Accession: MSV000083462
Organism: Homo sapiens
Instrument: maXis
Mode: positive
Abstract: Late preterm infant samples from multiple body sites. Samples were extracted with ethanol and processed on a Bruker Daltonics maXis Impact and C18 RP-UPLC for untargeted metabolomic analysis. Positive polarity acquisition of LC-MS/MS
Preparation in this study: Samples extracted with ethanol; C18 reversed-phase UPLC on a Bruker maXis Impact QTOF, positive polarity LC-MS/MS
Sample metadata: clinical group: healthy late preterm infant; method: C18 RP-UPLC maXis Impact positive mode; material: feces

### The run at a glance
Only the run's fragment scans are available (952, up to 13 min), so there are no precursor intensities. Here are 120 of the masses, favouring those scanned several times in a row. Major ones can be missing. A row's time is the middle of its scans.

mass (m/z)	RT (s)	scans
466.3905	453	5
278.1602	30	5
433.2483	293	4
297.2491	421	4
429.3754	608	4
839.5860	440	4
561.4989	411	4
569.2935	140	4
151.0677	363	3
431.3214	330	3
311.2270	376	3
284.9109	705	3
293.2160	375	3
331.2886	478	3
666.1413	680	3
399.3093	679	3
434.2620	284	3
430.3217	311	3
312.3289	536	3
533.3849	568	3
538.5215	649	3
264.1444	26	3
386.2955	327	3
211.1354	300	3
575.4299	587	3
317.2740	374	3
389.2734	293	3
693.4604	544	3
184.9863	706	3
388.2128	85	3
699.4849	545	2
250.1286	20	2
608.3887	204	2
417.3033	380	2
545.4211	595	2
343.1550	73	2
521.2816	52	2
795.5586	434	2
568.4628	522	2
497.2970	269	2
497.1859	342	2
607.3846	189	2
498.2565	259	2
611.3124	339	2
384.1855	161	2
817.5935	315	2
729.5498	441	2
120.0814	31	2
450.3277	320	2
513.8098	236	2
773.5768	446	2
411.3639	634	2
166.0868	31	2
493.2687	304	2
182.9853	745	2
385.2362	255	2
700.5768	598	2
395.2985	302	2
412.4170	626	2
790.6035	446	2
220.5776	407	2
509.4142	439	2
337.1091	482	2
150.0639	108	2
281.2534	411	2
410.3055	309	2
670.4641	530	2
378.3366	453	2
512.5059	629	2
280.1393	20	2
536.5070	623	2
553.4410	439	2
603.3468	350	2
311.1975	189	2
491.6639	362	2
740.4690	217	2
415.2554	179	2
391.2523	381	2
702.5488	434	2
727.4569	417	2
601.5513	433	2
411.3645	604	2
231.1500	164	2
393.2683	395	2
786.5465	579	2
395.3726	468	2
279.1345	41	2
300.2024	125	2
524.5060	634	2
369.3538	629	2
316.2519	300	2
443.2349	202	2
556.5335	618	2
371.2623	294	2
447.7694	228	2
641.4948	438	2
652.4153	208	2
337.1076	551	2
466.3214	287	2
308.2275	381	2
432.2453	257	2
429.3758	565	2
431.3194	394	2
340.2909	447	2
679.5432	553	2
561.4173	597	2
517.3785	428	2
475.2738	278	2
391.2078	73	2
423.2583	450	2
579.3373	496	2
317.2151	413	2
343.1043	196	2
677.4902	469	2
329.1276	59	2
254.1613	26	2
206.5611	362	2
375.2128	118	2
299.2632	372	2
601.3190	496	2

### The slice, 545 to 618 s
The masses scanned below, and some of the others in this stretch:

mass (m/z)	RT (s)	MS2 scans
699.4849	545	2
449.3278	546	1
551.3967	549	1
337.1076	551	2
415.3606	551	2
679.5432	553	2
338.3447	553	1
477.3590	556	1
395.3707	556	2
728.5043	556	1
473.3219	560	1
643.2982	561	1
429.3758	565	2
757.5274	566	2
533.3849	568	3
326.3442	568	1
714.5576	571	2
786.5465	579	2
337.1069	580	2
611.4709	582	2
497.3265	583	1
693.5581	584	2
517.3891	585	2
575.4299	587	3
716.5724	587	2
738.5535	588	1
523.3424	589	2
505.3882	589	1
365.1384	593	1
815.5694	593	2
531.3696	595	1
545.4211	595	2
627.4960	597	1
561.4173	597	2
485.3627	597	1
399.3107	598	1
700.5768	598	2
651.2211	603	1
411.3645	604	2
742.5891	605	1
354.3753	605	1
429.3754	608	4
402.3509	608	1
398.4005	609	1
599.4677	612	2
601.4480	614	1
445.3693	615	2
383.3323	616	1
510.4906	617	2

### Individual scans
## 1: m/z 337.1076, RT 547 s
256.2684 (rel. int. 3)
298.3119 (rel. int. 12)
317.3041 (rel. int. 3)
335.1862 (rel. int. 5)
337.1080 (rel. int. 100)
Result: Ion formula probably C18H18NaO5+. A better scan would help confirm this.

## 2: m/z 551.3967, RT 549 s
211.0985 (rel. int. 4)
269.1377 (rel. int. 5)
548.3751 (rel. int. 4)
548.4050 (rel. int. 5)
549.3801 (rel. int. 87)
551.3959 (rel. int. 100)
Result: Ion formula probably C30H56NaO7+. A better scan would help confirm this.

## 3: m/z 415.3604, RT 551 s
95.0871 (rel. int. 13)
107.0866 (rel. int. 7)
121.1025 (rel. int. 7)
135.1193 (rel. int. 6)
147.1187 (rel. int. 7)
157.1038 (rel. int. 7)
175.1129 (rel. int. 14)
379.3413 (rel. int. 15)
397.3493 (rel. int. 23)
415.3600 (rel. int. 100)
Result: [M+H]+ of C28H46O2; a weak lead is 7-Ketocampesterol, CC(C)C(C)CCC(C)C1CCC2C3C(=O)C=C4CC(O)CCC4(C)C3CCC12C or something close to it. (p = 0.51).
Peaks: 95.0871 = C7H11+; 107.0866 = C8H11+; 121.1025 = C9H13+; 147.1187 = C11H15+; 175.1129 = C12H15O+; 379.3413 = C28H43+; 397.3493 = C28H45O+; 415.3600 = precursor
Possible structures for C28H46O2 [M+H]+ (probability): 7-Ketocampesterol, CC(C)C(C)CCC(C)C1CCC2C3C(=O)C=C4CC(O)CCC4(C)C3CCC12C: 0.13; CC(C)C(C)CCC(C)C1CCC2C3C(C=O)=C4CC(O)CCC4(C)C3CCC12C: 0.08; CCC(CCCC1CCC2C3C(=O)C=C4CC(O)CCC4(C)C3CCC12C)C(C)C: 0.07; CC(CCCC(C)(C)C)C1CCC2C3C(=O)C=C4CC(O)CCC4(C)C3CCC12C: 0.05; C=C1C(=CC=C2CCCC3(C)C2CCC3C(C)CCC(C)C(C)C)CC(O)CC1O: 0.03; something else: 0.64

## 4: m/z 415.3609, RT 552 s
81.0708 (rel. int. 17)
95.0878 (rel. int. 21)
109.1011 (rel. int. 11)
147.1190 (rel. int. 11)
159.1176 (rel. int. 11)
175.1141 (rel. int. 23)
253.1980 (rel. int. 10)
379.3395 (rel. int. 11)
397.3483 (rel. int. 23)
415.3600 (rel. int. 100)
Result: C28H47O2+; most likely C28H46O2 as [M+H]+. No structure assigned. (p = 0.81).
Peaks: 81.0708 = C6H9+; 109.1011 = C8H13+; 147.1190 = C11H15+; 159.1176 = C12H15+; 175.1141 = C12H15O+; 379.3395 = C28H43+; 397.3483 = C28H45O+; 415.3600 = precursor
Possible structures for C28H46O2 [M+H]+ (probability): 7-Ketocampesterol, CC(C)C(C)CCC(C)C1CCC2C3C(=O)C=C4CC(O)CCC4(C)C3CCC12C: 0.12; CC(C)C(C)CCC(C)C1CCC2C3C(C=O)=C4CC(O)CCC4(C)C3CCC12C: 0.10; 5a-Campestan-3,6-dion, CC(C)C(C)CCC(C)C1CCC2C3CC(=O)C4CC(=O)CCC4(C)C3CCC12C: 0.04; CCC(CCCC1CCC2C3C(=O)C=C4CC(O)CCC4(C)C3CCC12C)C(C)C: 0.04; CC(CCCC(C)(C)C)C1CCC2C3C(=O)C=C4CC(O)CCC4(C)C3CCC12C: 0.03; something else: 0.67

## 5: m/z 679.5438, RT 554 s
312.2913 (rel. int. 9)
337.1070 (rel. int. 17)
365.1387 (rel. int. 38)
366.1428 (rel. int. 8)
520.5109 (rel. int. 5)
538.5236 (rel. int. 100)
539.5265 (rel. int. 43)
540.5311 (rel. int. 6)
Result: Ion formula probably C36H76N2O7P+. (p = 0.61).
Peaks: 312.2913 = C19H38NO2+; 520.5109 = C34H66NO2+; 538.5236 = C34H68NO3+

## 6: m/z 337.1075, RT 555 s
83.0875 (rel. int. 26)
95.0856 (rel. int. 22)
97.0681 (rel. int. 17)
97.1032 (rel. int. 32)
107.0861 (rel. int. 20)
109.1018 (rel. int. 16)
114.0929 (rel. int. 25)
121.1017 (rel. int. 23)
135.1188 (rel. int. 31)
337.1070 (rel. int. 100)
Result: Ion formula probably C18H18NaO5+. A better scan would help confirm this.

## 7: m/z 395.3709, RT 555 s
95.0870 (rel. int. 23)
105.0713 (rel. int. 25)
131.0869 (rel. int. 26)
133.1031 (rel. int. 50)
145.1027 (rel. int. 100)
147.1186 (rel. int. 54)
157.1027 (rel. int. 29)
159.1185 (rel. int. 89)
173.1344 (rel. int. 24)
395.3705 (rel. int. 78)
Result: Ion formula probably C29H47+. (p = 0.88). Class: Steroids and steroid derivatives.
Peaks: 95.0870 = C7H11+; 105.0713 = C8H9+; 131.0869 = C10H11+; 133.1031 = C10H13+; 145.1027 = C11H13+; 147.1186 = C11H15+; 157.1027 = C12H13+; 159.1185 = C12H15+; 173.1344 = C13H17+; 395.3705 = precursor
Possible structures (probability): Ikshusterol, CCC(CCC(C)C1CCC2C3C(O)C=C4CC(O)CCC4(C)C3CCC12C)C(C)C as [M+H-2H2O]+: 0.19; Stigmast-4-ene-3,6-diol, CCC(CCC(C)C1CCC2C3CC(O)C4=CC(O)CCC4(C)C3CCC12C)C(C)C as [M+H-2H2O]+: 0.04; CCC(CCC(C)C1CCC2C3C=CC4=CC=CCC4(C)C3CCC12C)C(C)C as [M+H]+: 0.04; something else: 0.73

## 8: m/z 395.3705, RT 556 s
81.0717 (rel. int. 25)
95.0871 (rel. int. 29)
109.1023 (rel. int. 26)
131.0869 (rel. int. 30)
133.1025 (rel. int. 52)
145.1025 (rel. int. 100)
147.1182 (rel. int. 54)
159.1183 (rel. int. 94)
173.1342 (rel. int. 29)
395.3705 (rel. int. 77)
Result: Ion formula probably C29H47+. (p = 0.88).
Peaks: 95.0871 = C7H11+; 109.1023 = C8H13+; 131.0869 = C10H11+; 133.1025 = C10H13+; 145.1025 = C11H13+; 147.1182 = C11H15+; 159.1183 = C12H15+; 173.1342 = C13H17+; 395.3705 = precursor
Possible structures (probability): Ikshusterol, CCC(CCC(C)C1CCC2C3C(O)C=C4CC(O)CCC4(C)C3CCC12C)C(C)C as [M+H-2H2O]+: 0.19; Stigmast-4-ene-3,6-diol, CCC(CCC(C)C1CCC2C3CC(O)C4=CC(O)CCC4(C)C3CCC12C)C(C)C as [M+H-2H2O]+: 0.04; CCC(CCC(C)C1CCC2C3C=CC4=CC=CCC4(C)C3CCC12C)C(C)C as [M+H]+: 0.04; something else: 0.73

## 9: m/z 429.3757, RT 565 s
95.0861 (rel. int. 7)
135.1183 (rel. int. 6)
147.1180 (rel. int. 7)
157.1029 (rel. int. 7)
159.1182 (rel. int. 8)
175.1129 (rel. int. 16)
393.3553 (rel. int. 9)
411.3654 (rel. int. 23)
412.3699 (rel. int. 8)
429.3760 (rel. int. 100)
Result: [M+H]+ of C29H48O2; a weak lead is CCC(CCC(C)C1CCC2C3C(=O)C=C4CC(O)CCC4(C)C3CCC12C)C(C)C or something close to it. (p = 0.51). Class: Steroids and steroid derivatives.
Peaks: 95.0861 = C7H11+; 135.1183 = C10H15+; 147.1180 = C11H15+; 157.1029 = C12H13+; 159.1182 = C12H15+; 175.1129 = C12H15O+; 393.3553 = C29H45+; 411.3654 = C29H47O+; 429.3760 = precursor
Possible structures for C29H48O2 [M+H]+ (probability): CCC(CCC(C)C1CCC2C3C(=O)C=C4CC(O)CCC4(C)C3CCC12C)C(C)C: 0.24; 6alpha-hydroxystigmast-4-en-3-one, CCC(CCC(C)C1CCC2C3CC(O)C4=CC(=O)CCC4(C)C3CCC12C)C(C)C: 0.10; CCC(CCC(C)C1CCC2C3C(C=O)=C4CC(O)CCC4(C)C3CCC12C)C(C)C: 0.05; something else: 0.61

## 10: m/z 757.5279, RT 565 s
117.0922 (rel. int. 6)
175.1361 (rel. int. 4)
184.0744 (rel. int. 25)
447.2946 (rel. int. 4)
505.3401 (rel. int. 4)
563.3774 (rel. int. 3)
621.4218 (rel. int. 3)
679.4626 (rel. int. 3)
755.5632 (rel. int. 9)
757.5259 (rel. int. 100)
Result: Ion formula probably C42H75N2NaO6P+. Another ion of the same compound would help confirm this. (p = 0.87).
Peaks: 117.0922 = C6H13O2+; 447.2946 = C26H42NO3P+•; 757.5259 = precursor

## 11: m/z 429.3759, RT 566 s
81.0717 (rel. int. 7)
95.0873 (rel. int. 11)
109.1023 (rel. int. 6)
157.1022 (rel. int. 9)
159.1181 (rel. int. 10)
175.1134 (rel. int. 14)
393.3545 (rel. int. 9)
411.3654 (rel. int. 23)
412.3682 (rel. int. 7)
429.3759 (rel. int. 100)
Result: [M+H]+ of C29H48O2; a weak lead is CCC(CCC(C)C1CCC2C3C(=O)C=C4CC(O)CCC4(C)C3CCC12C)C(C)C or something close to it. (p = 0.51).
Peaks: 95.0873 = C7H11+; 109.1023 = C8H13+; 157.1022 = C12H13+; 159.1181 = C12H15+; 175.1134 = C12H15O+; 393.3545 = C29H45+; 411.3654 = C29H47O+; 429.3759 = precursor
Possible structures for C29H48O2 [M+H]+ (probability): CCC(CCC(C)C1CCC2C3C(=O)C=C4CC(O)CCC4(C)C3CCC12C)C(C)C: 0.24; 6alpha-hydroxystigmast-4-en-3-one, CCC(CCC(C)C1CCC2C3CC(O)C4=CC(=O)CCC4(C)C3CCC12C)C(C)C: 0.10; CCC(CCC(C)C1CCC2C3C(C=O)=C4CC(O)CCC4(C)C3CCC12C)C(C)C: 0.05; something else: 0.61

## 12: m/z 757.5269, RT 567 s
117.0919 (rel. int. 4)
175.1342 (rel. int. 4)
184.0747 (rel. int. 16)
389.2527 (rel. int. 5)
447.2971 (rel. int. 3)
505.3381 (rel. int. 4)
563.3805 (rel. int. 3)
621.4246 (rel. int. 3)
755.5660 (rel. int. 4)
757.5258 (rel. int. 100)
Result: Ion formula probably C42H75N2NaO6P+. Another ion of the same compound would help confirm this. (p = 0.85).
Peaks: 117.0919 = C6H13O2+; 175.1342 = C9H19O3+; 389.2527 = C27H33O2+; 447.2971 = C20H45N2NaO5P+; 505.3381 = C23H51N2NaO6P+; 563.3805 = C32H54NO5P+•; 757.5258 = precursor

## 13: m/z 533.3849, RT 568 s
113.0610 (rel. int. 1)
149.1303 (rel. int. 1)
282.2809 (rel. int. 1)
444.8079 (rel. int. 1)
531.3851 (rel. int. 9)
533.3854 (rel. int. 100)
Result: Ion formula probably C30H54NaO6+. Another ion of the same compound would help confirm this.

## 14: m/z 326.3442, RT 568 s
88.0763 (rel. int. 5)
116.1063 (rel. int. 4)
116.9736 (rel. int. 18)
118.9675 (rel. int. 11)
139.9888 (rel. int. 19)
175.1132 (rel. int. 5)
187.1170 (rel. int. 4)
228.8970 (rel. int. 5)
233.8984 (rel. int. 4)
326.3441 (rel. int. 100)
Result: Ion formula probably C21H44NO+. A better scan would help confirm this.

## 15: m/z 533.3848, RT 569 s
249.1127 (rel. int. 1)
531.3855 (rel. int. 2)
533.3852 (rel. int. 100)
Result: Ion formula probably C30H54NaO6+. Another ion of the same compound would help confirm this.

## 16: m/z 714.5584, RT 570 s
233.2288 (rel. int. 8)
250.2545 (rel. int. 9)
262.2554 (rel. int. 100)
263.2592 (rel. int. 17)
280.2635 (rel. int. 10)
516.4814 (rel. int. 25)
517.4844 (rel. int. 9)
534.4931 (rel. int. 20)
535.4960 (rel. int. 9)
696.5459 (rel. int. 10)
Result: A weak lead: HexCer 34:2;O3, C40H75NO9, [M+H]+. (p = 0.52).
Peaks: 233.2288 = C17H29+; 250.2545 = C17H32N+; 262.2554 = C18H32N+; 280.2635 = C18H34NO+; 516.4814 = C34H62NO2+; 534.4931 = C34H64NO3+; 696.5459 = C40H74NO8+

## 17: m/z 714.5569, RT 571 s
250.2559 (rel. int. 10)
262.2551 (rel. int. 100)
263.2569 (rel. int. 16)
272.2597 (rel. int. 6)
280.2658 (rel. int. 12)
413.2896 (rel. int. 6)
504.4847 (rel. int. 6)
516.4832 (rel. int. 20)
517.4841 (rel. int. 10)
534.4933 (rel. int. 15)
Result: A weak lead: HexCer 34:2;O3, C40H75NO9, [M+H]+. (p = 0.52).
Peaks: 250.2559 = C17H32N+; 262.2551 = C18H32N+; 272.2597 = C16H34NO2+; 280.2658 = C18H34NO+; 504.4847 = C33H62NO2+; 516.4832 = C34H62NO2+; 534.4933 = C34H64NO3+

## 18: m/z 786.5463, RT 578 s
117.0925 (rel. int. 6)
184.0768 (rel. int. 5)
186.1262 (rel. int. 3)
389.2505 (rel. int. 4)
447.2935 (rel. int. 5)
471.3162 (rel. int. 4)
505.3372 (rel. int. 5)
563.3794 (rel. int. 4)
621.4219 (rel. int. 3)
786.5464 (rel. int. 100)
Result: Probably PC O-36:6, C44H78NO7P, as [M+Na]+. Another ion of the same compound would help confirm this. (p = 0.74).
Peaks: 117.0925 = C6H13O2+; 184.0768 = C12H10NO+; 186.1262 = C11H17NNa+; 505.3372 = C29H48NO4P+•; 786.5464 = precursor

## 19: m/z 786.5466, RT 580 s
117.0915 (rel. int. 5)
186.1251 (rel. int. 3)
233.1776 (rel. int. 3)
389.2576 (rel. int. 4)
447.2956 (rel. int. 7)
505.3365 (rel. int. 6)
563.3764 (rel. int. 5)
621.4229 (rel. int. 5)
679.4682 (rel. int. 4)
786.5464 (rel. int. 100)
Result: Probably PC O-36:6, C44H78NO7P, as [M+Na]+. Another ion of the same compound would help confirm this. (p = 0.70).
Peaks: 117.0915 = C6H13O2+; 233.1776 = C12H25O4+; 621.4229 = C35H60NO6P+•; 679.4682 = C37H69NaO7P+; 786.5464 = precursor

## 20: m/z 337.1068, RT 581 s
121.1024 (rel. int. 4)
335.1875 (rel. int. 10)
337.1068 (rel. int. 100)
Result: Ion formula probably C18H18NaO5+. A better scan would help confirm this.

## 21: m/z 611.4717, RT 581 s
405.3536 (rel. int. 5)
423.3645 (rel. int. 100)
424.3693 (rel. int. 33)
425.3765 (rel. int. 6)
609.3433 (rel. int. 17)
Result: C39H63O5+; most likely C39H62O5 as [M+H]+. No structure assigned. (p = 0.88).
Peaks: 405.3536 = C30H45+; 423.3645 = C30H47O+

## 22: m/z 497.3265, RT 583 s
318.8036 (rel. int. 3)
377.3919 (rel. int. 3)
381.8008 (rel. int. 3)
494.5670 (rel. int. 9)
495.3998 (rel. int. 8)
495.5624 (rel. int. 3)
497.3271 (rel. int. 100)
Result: The ion is C29H46NaO5+. Another ion of the same compound would help confirm this.

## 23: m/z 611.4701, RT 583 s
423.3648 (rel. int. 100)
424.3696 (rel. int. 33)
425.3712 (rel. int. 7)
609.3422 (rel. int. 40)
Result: C39H63O5+; most likely C39H62O5 as [M+H]+. No structure assigned. (p = 0.87). Class: Prenol lipids.
Peaks: 423.3648 = C30H47O+

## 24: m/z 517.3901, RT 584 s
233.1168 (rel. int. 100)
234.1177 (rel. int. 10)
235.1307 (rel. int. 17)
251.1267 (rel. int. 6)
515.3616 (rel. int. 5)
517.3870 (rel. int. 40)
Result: C30H54NaO5+; most likely C30H54O5 as [M+Na]+. No structure assigned. (p = 0.88).
Peaks: 233.1168 = C12H18NaO3+; 235.1307 = C12H20NaO3+; 251.1267 = C12H20NaO4+; 517.3870 = precursor

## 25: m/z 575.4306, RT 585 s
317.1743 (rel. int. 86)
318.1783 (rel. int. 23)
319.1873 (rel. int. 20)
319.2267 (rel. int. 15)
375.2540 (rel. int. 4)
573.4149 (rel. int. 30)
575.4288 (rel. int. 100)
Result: Ion formula probably C33H60NaO6+. The call may need more than this one scan. (p = 0.54).
Peaks: 317.1743 = C17H26NaO4+; 375.2540 = C21H36NaO4+; 575.4288 = precursor

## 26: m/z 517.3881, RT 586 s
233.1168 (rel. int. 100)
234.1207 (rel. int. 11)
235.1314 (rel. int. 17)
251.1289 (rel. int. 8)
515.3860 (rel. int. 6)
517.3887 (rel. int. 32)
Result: C30H54NaO5+; most likely C30H54O5 as [M+Na]+. No structure assigned. (p = 0.88).
Peaks: 233.1168 = C12H18NaO3+; 235.1314 = C12H20NaO3+

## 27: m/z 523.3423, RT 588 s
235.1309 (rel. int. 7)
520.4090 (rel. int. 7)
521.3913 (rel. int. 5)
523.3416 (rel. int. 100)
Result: Ion formula probably C31H48NaO5+.

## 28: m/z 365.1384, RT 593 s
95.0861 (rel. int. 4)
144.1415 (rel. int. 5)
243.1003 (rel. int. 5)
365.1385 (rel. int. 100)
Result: Ion formula probably C20H22NaO5+. (p = 0.64).
Peaks: 95.0861 = C7H11+; 243.1003 = C13H16NaO3+; 365.1385 = precursor

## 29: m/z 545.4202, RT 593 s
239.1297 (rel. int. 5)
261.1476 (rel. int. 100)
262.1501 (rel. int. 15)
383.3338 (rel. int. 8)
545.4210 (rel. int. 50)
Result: Ion formula probably C32H58NaO5+. (p = 0.73).
Peaks: 239.1297 = C13H19O4+; 261.1476 = C14H22NaO3+; 383.3338 = C25H44NaO+; 545.4210 = precursor

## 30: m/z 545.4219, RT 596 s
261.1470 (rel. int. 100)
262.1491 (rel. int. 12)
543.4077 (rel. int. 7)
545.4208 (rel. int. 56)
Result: C32H58NaO5+; most likely C32H58O5 as [M+Na]+. No structure assigned. (p = 0.88).
Peaks: 261.1470 = C14H22NaO3+; 545.4208 = precursor
Possible structures for C32H58O5 [M+Na]+ (probability): CCCCCCCCCCCCCCCCCC(=O)OC1CCC(C)C23OC(C)C(CC(O)C12C)C3O (in silico): 0.04; CCCCCCCCCCCCCCCCCC(=O)OC1CCC(O)C2CC(=O)OC(C)CCCCC12 (in silico): 0.03; CCCCCCCCCCCCCCCCCOC1OC2OC3(C)CCC4C(C)CCC(C1C)C24OO3 (in silico): 0.03; something else: 0.90

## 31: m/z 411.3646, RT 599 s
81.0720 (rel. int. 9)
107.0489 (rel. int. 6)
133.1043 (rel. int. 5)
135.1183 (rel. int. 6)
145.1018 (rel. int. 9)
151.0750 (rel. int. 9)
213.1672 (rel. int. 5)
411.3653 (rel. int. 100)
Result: Ion formula probably C29H47O+. A better scan would help confirm this.

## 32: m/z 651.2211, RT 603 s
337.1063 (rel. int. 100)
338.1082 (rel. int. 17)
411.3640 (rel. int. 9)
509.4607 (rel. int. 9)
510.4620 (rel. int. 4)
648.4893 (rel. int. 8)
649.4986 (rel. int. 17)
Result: Ion formula probably C36H36NaO10+. (p = 0.86).
Peaks: 337.1063 = C18H18NaO5+

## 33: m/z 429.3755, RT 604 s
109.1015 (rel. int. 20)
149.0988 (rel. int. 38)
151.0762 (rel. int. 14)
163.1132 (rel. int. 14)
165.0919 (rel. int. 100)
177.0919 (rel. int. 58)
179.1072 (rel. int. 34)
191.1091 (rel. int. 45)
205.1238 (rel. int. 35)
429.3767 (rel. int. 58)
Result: The ion is C29H49O2+. A better scan would help confirm this. (p = 0.94).
Peaks: 109.1015 = C8H13+; 151.0762 = C9H11O2+; 163.1132 = C11H15O+; 165.0919 = C10H13O2+; 177.0919 = C11H13O2+; 179.1072 = C11H15O2+; 191.1091 = C12H15O2+; 205.1238 = C13H17O2+; 429.3767 = precursor

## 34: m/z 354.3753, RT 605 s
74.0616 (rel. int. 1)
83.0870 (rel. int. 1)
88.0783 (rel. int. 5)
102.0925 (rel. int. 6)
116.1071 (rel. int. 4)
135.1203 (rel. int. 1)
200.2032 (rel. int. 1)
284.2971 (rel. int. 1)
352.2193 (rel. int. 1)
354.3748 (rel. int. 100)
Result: [M+H]+ of C23H47NO; a weak lead is N-undecyldodecanamide, CCCCCCCCCCCNC(=O)CCCCCCCCCCC or something close to it. A better scan would help confirm this. (p = 0.51).
Peaks: 74.0616 = C3H8NO+; 83.0870 = C6H11+; 102.0925 = C5H12NO+; 116.1071 = C6H14NO+; 200.2032 = C12H26NO+; 284.2971 = C18H38NO+; 354.3748 = precursor

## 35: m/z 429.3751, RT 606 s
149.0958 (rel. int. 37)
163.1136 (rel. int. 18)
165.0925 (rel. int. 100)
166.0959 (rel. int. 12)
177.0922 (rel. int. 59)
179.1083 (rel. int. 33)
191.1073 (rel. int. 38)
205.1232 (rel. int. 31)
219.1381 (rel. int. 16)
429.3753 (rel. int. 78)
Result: The ion is C29H49O2+. (p = 0.93). Class: Prenol lipids. A better scan would help confirm this.
Peaks: 163.1136 = C11H15O+; 165.0925 = C10H13O2+; 177.0922 = C11H13O2+; 179.1083 = C11H15O2+; 191.1073 = C12H15O2+; 205.1232 = C13H17O2+; 219.1381 = C14H19O2+; 429.3753 = precursor

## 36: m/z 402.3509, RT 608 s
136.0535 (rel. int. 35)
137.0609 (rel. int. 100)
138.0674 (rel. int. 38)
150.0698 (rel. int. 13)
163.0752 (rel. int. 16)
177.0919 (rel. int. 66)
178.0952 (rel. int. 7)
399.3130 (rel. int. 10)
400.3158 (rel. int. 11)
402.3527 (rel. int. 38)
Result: Candidate ion formulas, none certain: C23H49NO2P+ 0.11. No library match.

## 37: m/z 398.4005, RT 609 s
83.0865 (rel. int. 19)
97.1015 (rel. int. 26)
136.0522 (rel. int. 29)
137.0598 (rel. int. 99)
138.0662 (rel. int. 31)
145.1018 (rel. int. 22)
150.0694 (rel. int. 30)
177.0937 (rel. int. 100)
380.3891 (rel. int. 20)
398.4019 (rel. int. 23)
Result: Ion formula probably C25H52NO2+. A better scan would help confirm this.

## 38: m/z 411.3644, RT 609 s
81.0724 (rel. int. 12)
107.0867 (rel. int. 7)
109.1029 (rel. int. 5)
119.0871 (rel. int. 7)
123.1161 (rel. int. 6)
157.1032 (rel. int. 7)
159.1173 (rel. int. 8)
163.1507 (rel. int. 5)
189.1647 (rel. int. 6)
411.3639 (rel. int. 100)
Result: Ion formula probably C29H47O+. (p = 0.82).
Peaks: 107.0867 = C8H11+; 109.1029 = C8H13+; 119.0871 = C9H11+; 157.1032 = C12H13+; 159.1173 = C12H15+; 189.1647 = C14H21+; 411.3639 = precursor
Possible structures for C29H46O [M+H]+ (probability): Stigmasta-7,22E,25-trien-3beta-ol, C=C(C)C(C=CC(C)C1CCC2C3=CCC4CC(O)CCC4(C)C3CCC21C)CC: 0.13; C=CC(CCC(C)C1CCC2C3CC=C4CC(O)CCC4(C)C3CCC12C)=C(C)C: 0.09; C=C(C(C)C)C1CC1C(C)C1CCC2C3CC=C4CC(O)CCC4(C)C3CCC12C: 0.06; 24,26-Dimethylcholesta-5,22,25(27)-trien-3beta-ol, C=C(CC)C(C)C=CC(C)C1CCC2C3CC=C4CC(O)CCC4(C)C3CCC12C: 0.05; 23-methylergosta-5, 7-22-trien-3beta-ol, CC(=CC(C)C1CCC2C3=CC=C4CC(O)CCC4(C)C3CCC21C)C(C)C(C)C: 0.03; something else: 0.64

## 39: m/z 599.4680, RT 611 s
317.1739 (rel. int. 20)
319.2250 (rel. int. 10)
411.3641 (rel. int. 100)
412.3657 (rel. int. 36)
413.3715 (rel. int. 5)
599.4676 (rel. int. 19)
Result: Ion formula probably C36H64NaO5+. A better scan would help confirm this. (p = 0.74).
Peaks: 317.1739 = C17H26NaO4+; 319.2250 = C18H32NaO3+

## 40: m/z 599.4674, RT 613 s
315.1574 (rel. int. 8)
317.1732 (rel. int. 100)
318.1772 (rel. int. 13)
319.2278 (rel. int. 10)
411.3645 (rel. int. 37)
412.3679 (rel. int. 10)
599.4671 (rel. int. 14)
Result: Ion formula probably C38H63O5+. A better scan would help confirm this.

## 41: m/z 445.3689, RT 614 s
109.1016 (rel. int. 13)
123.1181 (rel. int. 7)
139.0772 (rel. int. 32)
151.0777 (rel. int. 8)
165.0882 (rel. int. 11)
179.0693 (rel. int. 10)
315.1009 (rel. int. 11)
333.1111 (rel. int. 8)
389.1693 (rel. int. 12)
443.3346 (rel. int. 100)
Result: Ion formula probably C29H49O3+. The call may need more than this one scan. Much of the strong signal is not assigned to this ion.

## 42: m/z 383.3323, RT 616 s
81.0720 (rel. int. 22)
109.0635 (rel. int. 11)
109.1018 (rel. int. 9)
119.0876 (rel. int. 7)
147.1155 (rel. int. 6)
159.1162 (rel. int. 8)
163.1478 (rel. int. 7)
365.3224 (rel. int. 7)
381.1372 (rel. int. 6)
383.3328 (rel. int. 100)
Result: The ion is C27H43O+. A better scan would help confirm this.

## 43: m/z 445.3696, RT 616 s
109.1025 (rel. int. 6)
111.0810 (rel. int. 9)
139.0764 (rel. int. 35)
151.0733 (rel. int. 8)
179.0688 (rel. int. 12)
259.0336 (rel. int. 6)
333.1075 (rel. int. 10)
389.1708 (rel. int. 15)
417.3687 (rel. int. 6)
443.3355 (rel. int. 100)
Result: Ion formula probably C29H49O3+. The call may need more than this one scan. Much of the strong signal is not assigned to this ion.

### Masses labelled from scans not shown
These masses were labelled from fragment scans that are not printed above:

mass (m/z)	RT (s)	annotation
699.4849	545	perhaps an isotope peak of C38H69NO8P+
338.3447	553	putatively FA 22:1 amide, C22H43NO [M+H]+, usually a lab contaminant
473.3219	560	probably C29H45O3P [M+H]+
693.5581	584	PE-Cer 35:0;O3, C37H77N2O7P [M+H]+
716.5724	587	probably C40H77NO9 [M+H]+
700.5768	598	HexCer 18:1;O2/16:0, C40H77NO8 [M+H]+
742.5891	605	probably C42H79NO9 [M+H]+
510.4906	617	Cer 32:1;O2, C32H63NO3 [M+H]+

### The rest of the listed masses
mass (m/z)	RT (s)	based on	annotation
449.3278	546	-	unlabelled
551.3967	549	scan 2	tentatively C30H56NaO7+
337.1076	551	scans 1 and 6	tentatively C18H18NaO5+
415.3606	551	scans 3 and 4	tentatively 7-Ketocampesterol or an isomer, C28H46O2 [M+H]+
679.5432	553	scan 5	tentatively C36H76N2O7P+
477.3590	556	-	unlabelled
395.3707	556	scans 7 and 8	tentatively C29H47+
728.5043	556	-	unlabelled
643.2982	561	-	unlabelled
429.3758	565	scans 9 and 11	tentatively CCC(CCC(C)C1CCC2C3C(=O)C=C4CC(O)CCC4(C)C3CCC12C)C(C)C or an isomer, C29H48O2 [M+H]+
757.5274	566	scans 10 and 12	tentatively C42H75N2NaO6P+
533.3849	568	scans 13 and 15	tentatively C30H54NaO6+
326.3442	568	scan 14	tentatively C21H44NO+
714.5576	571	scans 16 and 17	tentatively HexCer 34:2;O3, C40H75NO9 [M+H]+
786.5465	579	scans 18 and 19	likely PC O-36:6, C44H78NO7P [M+Na]+
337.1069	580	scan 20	tentatively C18H18NaO5+
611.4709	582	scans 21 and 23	probably C39H62O5 [M+H]+
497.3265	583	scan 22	probably C29H46NaO5+
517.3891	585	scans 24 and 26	probably C30H54O5 [M+Na]+
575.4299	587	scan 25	tentatively C33H60NaO6+
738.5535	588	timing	probably [M+Na]+ of the molecule that gives 716.5724 (C40H77NO9)
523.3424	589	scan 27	tentatively C31H48NaO5+
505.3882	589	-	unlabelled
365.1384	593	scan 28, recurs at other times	tentatively C20H22NaO5+ (perhaps background, or a peak's tail)
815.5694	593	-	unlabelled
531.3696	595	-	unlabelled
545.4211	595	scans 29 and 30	probably C32H58O5 [M+Na]+
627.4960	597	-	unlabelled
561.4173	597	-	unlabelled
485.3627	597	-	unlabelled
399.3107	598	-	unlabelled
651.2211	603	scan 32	tentatively C36H36NaO10+
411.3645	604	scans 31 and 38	tentatively C29H47O+
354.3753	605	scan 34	tentatively N-undecyldodecanamide or an isomer, C23H47NO [M+H]+
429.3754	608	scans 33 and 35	probably C29H49O2+
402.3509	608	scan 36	unlabelled
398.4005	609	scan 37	tentatively C25H52NO2+
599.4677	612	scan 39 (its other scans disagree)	tentatively C36H64NaO5+
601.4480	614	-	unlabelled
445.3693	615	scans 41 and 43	tentatively C29H49O3+ (the spectrum may be mixed)
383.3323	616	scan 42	probably C27H43O+

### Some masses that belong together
- At 587 s, 2 masses probably come from one molecule, C40H77NO9: 716.5724 [M+H]+ and 738.5535 [M+Na]+.